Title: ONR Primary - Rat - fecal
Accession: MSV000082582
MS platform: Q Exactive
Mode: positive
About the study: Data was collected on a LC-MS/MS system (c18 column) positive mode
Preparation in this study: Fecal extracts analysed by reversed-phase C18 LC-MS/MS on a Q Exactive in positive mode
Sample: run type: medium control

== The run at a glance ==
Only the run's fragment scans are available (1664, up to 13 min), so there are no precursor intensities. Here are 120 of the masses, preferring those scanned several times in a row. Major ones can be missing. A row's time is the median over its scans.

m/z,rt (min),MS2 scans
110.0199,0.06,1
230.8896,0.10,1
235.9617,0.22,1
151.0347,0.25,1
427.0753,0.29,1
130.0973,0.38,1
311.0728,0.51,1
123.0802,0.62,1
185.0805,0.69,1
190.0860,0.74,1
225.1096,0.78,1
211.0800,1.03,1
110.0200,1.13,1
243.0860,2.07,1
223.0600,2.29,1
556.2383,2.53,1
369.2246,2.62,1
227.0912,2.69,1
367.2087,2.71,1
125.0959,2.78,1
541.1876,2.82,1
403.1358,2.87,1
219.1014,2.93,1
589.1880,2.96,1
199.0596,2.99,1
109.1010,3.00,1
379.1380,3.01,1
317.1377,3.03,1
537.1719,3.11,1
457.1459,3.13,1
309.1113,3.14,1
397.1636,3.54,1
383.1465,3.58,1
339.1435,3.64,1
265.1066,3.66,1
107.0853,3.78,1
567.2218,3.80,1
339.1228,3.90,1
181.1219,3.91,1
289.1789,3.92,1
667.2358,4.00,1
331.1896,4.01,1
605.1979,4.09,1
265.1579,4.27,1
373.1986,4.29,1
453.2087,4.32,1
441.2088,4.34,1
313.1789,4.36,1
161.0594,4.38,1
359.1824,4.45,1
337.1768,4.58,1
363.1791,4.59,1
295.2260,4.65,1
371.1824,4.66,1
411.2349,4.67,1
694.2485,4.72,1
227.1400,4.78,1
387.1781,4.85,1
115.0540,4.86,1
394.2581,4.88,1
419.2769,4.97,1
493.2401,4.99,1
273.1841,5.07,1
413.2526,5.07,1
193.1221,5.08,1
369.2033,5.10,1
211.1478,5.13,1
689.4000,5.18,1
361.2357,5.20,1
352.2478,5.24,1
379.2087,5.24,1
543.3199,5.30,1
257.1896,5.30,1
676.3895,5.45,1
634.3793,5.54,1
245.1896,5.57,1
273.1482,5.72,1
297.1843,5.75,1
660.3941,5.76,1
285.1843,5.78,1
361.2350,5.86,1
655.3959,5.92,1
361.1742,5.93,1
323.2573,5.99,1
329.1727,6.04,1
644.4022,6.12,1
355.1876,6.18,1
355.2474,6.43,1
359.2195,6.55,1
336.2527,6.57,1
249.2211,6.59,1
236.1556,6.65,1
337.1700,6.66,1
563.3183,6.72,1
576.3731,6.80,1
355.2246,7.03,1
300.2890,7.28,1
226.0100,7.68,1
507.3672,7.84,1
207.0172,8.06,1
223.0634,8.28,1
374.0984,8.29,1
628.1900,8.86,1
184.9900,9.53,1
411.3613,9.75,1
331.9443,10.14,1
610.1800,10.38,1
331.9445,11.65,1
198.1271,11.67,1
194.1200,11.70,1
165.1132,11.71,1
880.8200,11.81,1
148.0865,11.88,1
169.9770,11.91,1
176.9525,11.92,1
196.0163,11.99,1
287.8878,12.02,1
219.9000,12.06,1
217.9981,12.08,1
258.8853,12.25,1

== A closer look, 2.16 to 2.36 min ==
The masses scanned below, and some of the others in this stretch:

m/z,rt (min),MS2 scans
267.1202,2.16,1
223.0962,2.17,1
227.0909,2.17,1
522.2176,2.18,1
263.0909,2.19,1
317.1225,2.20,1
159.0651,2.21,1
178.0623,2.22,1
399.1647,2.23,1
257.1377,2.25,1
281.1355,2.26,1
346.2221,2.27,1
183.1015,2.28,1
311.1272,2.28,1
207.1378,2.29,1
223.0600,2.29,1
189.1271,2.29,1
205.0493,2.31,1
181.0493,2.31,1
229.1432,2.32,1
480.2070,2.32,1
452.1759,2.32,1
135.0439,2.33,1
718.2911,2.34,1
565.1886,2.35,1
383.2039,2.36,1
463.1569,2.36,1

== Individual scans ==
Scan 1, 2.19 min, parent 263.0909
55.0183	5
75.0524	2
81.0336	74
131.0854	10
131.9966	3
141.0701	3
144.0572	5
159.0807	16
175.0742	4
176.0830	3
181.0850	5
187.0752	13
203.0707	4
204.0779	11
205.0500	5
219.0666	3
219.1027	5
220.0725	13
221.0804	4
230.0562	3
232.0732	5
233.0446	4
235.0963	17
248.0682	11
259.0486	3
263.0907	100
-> Ion formula C14H15O5+; adduct and structure open.
Peaks: 55.0183 = C3H3O+ | 81.0336 = C5H5O+ | 131.0854 = C10H11+ | 141.0701 = C11H9+ | 159.0807 = C11H11O+ | 181.0850 = C10H13O3+ | 187.0752 = C12H11O2+ | 203.0707 = C12H11O3+ | 204.0779 = C12H12O3+• | 205.0500 = C11H9O4+ | 220.0725 = C12H12O4+• | 221.0804 = C12H13O4+ | 233.0446 = C12H9O5+ | 235.0963 = C13H15O4+ | 248.0682 = C13H12O5+• | 263.0907 = precursor

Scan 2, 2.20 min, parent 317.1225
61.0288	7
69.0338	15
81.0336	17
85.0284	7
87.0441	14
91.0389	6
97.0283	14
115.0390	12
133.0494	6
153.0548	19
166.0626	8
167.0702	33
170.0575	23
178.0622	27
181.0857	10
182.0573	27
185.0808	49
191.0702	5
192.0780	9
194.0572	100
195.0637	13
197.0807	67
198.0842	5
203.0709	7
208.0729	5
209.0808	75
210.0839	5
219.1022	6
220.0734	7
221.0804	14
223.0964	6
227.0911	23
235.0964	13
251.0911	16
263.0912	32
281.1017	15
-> C14H21O8+; most likely C14H20O8 as [M+H]+. No structure assigned.
Peaks: 61.0288 = C2H5O2+ | 69.0338 = C4H5O+ | 81.0336 = C5H5O+ | 85.0284 = C4H5O2+ | 87.0441 = C4H7O2+ | 91.0389 = C3H7O3+ | 97.0283 = C5H5O2+ | 115.0390 = C5H7O3+ | 133.0494 = C5H9O4+ | 153.0548 = C8H9O3+ | 167.0702 = C9H11O3+ | 170.0575 = C8H10O4+• | 178.0622 = C10H10O3+• | 181.0857 = C10H13O3+ | 182.0573 = C9H10O4+• | 185.0808 = C9H13O4+ | 191.0702 = C11H11O3+ | 194.0572 = C10H10O4+• | 197.0807 = C10H13O4+ | 203.0709 = C12H11O3+ | 209.0808 = C11H13O4+ | 219.1022 = C13H15O3+ | 221.0804 = C12H13O4+ | 223.0964 = C12H15O4+ | 227.0911 = C11H15O5+ | 235.0964 = C13H15O4+ | 251.0911 = C13H15O5+ | 263.0912 = C14H15O5+ | 281.1017 = C14H17O6+

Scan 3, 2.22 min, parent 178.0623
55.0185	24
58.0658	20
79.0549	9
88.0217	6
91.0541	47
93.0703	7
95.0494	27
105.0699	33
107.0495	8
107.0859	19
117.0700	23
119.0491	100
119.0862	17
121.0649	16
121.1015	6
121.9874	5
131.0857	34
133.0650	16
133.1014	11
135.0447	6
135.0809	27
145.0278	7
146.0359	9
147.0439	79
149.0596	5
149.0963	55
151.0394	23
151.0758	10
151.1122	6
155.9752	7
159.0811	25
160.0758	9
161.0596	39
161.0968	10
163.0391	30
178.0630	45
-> By mass alone: 121.0649 C8H9O+, 117.0700 C9H9+, 107.0859 C8H11+, 107.0495 C7H7O+, 105.0699 C8H9+, 95.0494 C6H7O+.

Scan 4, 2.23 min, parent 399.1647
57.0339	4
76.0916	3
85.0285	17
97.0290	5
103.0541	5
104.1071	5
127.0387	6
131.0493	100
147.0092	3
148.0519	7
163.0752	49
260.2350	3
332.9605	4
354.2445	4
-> Tentatively COc1cc(C=CCO)ccc1OC(CO)COC1OC(CO)C(O)C(O)C1O or a related isomer (C19H28O10, [M+H-H2O]+).
Chance of each structure for C19H28O10 [M+H-H2O]+: COc1cc(C=CCO)ccc1OC(CO)COC1OC(CO)C(O)C(O)C1O, p=0.14 | COc1cc(C=CCOC(CO)COC2OC(CO)C(O)C(O)C2O)ccc1O, p=0.04 | none of these, p=0.82
Peaks: 85.0285 = C4H5O2+ | 97.0290 = C5H5O2+ | 103.0541 = C8H7+ | 127.0387 = C6H7O3+ | 131.0493 = C9H7O+ | 163.0752 = C10H11O2+

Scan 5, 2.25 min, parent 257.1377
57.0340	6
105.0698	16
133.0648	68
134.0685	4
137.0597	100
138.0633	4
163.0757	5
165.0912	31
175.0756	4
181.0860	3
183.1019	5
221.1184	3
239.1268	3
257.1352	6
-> Ion formula C13H21O5+; adduct and structure open. Class: Phenol ethers.
Peaks: 57.0340 = C3H5O+ | 105.0698 = C8H9+ | 133.0648 = C9H9O+ | 137.0597 = C8H9O2+ | 163.0757 = C10H11O2+ | 165.0912 = C10H13O2+ | 183.1019 = C10H15O3+ | 257.1352 = precursor

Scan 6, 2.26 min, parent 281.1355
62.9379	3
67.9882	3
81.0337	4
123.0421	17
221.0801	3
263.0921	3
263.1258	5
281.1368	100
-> Ion formula probably C13H22NaO5+.
Peaks: 81.0337 = C5H5O+ | 123.0421 = C5H8NaO2+ | 263.1258 = C13H20NaO4+ | 281.1368 = precursor

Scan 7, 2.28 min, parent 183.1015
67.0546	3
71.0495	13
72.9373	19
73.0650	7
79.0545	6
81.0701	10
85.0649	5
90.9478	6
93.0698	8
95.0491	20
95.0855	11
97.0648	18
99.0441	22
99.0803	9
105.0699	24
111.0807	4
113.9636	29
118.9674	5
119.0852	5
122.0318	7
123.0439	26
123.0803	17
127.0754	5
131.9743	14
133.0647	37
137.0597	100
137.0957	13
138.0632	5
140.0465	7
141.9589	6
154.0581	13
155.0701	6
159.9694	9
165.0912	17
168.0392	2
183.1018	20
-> Ion formula C10H15O3+; adduct and structure open.
Peaks: 71.0495 = C4H7O+ | 73.0650 = C4H9O+ | 79.0545 = C6H7+ | 81.0701 = C6H9+ | 85.0649 = C5H9O+ | 93.0698 = C7H9+ | 95.0491 = C6H7O+ | 95.0855 = C7H11+ | 97.0648 = C6H9O+ | 99.0441 = C5H7O2+ | 99.0803 = C6H11O+ | 105.0699 = C8H9+ | 111.0807 = C7H11O+ | 119.0852 = C9H11+ | 123.0439 = C7H7O2+ | 123.0803 = C8H11O+ | 127.0754 = C7H11O2+ | 133.0647 = C9H9O+ | 137.0597 = C8H9O2+ | 137.0957 = C9H13O+ | 155.0701 = C8H11O3+ | 165.0912 = C10H13O2+ | 183.1018 = precursor

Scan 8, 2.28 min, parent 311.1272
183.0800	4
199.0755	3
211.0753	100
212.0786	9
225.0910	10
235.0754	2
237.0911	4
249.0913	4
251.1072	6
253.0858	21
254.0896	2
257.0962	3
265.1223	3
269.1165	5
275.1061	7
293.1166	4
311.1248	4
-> Ion formula probably C19H19O4+. This scan alone may not settle the call.
Peaks: 211.0753 = C14H11O2+ | 225.0910 = C15H13O2+ | 251.1072 = C17H15O2+ | 253.0858 = C16H13O3+ | 269.1165 = C17H17O3+ | 275.1061 = C19H15O2+ | 293.1166 = C19H17O3+ | 311.1248 = precursor

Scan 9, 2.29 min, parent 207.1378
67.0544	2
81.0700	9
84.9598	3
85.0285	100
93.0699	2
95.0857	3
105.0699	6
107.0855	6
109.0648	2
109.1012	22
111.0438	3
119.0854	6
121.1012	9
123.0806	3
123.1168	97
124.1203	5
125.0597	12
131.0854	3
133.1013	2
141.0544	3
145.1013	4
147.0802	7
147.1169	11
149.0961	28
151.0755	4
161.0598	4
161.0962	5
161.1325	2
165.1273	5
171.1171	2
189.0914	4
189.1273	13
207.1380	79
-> Ion formula C13H19O2+; adduct and structure open.
Peaks: 81.0700 = C6H9+ | 85.0285 = C4H5O2+ | 105.0699 = C8H9+ | 107.0855 = C8H11+ | 109.1012 = C8H13+ | 119.0854 = C9H11+ | 121.1012 = C9H13+ | 123.1168 = C9H15+ | 125.0597 = C7H9O2+ | 145.1013 = C11H13+ | 147.0802 = C10H11O+ | 147.1169 = C11H15+ | 149.0961 = C10H13O+ | 151.0755 = C9H11O2+ | 161.0962 = C11H13O+ | 165.1273 = C11H17O+ | 189.1273 = C13H17O+ | 207.1380 = precursor

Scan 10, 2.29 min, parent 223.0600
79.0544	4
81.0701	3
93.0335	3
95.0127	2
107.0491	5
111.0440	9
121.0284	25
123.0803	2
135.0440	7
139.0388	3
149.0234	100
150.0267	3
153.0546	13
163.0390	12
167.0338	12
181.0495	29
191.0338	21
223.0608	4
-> Ion formula C11H11O5+; adduct and structure open.
Peaks: 107.0491 = C7H7O+ | 111.0440 = C6H7O2+ | 121.0284 = C7H5O2+ | 135.0440 = C8H7O2+ | 149.0234 = C8H5O3+ | 153.0546 = C8H9O3+ | 163.0390 = C9H7O3+ | 167.0338 = C8H7O4+ | 181.0495 = C9H9O4+ | 191.0338 = C10H7O4+ | 223.0608 = precursor

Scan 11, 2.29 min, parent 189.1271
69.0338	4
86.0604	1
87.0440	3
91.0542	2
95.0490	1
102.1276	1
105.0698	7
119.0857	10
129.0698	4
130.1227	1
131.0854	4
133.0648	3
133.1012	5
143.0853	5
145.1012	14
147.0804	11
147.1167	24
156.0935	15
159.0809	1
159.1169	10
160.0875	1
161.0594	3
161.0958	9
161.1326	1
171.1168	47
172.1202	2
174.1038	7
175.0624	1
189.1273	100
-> Ion formula C13H17O+; adduct and structure open.
Peaks: 69.0338 = C4H5O+ | 91.0542 = C7H7+ | 105.0698 = C8H9+ | 119.0857 = C9H11+ | 129.0698 = C10H9+ | 131.0854 = C10H11+ | 133.0648 = C9H9O+ | 133.1012 = C10H13+ | 143.0853 = C11H11+ | 145.1012 = C11H13+ | 147.0804 = C10H11O+ | 147.1167 = C11H15+ | 156.0935 = C12H12+• | 159.1169 = C12H15+ | 161.0958 = C11H13O+ | 171.1168 = C13H15+ | 174.1038 = C12H14O+• | 189.1273 = precursor

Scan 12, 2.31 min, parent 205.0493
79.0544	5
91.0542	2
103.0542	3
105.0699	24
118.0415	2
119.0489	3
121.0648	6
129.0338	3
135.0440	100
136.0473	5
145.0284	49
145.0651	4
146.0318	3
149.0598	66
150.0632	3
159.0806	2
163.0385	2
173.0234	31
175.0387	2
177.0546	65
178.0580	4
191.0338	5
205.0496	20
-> Ion formula C11H9O4+; adduct and structure open.
Peaks: 105.0699 = C8H9+ | 121.0648 = C8H9O+ | 135.0440 = C8H7O2+ | 145.0284 = C9H5O2+ | 149.0598 = C9H9O2+ | 177.0546 = C10H9O3+ | 191.0338 = C10H7O4+ | 205.0496 = precursor

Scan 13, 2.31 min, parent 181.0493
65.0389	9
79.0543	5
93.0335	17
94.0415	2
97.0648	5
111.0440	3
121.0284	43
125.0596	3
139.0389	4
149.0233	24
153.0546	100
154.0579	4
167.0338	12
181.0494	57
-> Ion formula C9H9O4+; adduct and structure open.
Peaks: 65.0389 = C5H5+ | 79.0543 = C6H7+ | 93.0335 = C6H5O+ | 97.0648 = C6H9O+ | 121.0284 = C7H5O2+ | 139.0389 = C7H7O3+ | 149.0233 = C8H5O3+ | 153.0546 = C8H9O3+ | 167.0338 = C8H7O4+ | 181.0494 = precursor

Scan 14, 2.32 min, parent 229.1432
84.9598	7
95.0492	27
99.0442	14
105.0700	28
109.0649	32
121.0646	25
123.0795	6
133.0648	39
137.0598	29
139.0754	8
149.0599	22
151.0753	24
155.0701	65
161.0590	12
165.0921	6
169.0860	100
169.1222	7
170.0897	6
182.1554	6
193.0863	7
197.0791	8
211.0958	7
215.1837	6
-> Ion formula probably C12H21O4+.
Peaks: 95.0492 = C6H7O+ | 99.0442 = C5H7O2+ | 105.0700 = C8H9+ | 109.0649 = C7H9O+ | 121.0646 = C8H9O+ | 123.0795 = C8H11O+ | 133.0648 = C9H9O+ | 139.0754 = C8H11O2+ | 149.0599 = C9H9O2+ | 151.0753 = C9H11O2+ | 155.0701 = C8H11O3+ | 169.0860 = C9H13O3+ | 169.1222 = C10H17O2+

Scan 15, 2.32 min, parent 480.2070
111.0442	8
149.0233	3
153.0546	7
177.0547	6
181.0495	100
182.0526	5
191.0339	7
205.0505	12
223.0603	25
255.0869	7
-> Ion formula probably C20H34NO12+.
Peaks: 111.0442 = C6H7O2+ | 153.0546 = C8H9O3+ | 177.0547 = C10H9O3+ | 181.0495 = C9H9O4+ | 191.0339 = C10H7O4+ | 205.0505 = C11H9O4+ | 223.0603 = C11H11O5+ | 255.0869 = C12H15O6+

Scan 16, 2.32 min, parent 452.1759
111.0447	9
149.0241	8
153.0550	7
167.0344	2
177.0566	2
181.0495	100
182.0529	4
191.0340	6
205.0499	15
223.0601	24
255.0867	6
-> C18H30NO12+; most likely C18H26O12 as [M+NH4]+. No structure assigned. Class: Prenol lipids.
Chance of each structure for C18H26O12 [M+NH4]+: COC(=O)CC1C(C(=O)OC)=COC(OC2OC(CO)C(O)C(O)C2O)C1=CCO, p=0.35 | none of these, p=0.65
Peaks: 111.0447 = C6H7O2+ | 149.0241 = C8H5O3+ | 153.0550 = C8H9O3+ | 181.0495 = C9H9O4+ | 191.0340 = C10H7O4+ | 205.0499 = C11H9O4+ | 223.0601 = C11H11O5+ | 255.0867 = C12H15O6+

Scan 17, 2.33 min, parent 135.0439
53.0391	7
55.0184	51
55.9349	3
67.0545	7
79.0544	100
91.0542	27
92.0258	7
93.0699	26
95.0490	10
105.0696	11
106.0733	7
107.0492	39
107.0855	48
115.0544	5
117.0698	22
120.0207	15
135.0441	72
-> Ion formula C8H7O2+; adduct and structure open.
Peaks: 53.0391 = C4H5+ | 55.0184 = C3H3O+ | 79.0544 = C6H7+ | 91.0542 = C7H7+ | 107.0492 = C7H7O+ | 120.0207 = C7H4O2+• | 135.0441 = precursor

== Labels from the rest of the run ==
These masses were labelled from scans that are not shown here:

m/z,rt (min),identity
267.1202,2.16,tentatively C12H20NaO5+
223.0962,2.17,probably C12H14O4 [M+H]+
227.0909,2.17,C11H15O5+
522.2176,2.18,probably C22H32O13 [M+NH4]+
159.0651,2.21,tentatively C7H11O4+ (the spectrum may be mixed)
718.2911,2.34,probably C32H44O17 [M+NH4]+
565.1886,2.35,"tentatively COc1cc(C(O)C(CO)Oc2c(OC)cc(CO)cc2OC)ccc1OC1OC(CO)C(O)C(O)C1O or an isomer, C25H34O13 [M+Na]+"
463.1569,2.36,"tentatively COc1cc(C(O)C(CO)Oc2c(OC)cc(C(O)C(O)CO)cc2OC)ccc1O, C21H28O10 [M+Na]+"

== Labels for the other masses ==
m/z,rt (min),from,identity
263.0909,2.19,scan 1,C14H15O5+
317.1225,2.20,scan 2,probably C14H20O8 [M+H]+
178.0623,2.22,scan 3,unknown
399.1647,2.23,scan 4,"tentatively COc1cc(C=CCO)ccc1OC(CO)COC1OC(CO)C(O)C(O)C1O or an isomer, C19H28O10 [M+H-H2O]+"
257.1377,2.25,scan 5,C13H21O5+
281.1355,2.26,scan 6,tentatively C13H22NaO5+
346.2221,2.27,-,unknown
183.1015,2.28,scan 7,C10H15O3+
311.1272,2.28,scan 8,tentatively C19H19O4+
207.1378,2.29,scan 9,C13H19O2+
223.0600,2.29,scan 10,C11H11O5+
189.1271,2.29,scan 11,C13H17O+
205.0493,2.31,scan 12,C11H9O4+
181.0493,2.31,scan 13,C9H9O4+
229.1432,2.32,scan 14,tentatively C12H21O4+
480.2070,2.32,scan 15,tentatively C20H34NO12+
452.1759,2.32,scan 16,probably C18H26O12 [M+NH4]+
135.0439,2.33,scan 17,C8H7O2+
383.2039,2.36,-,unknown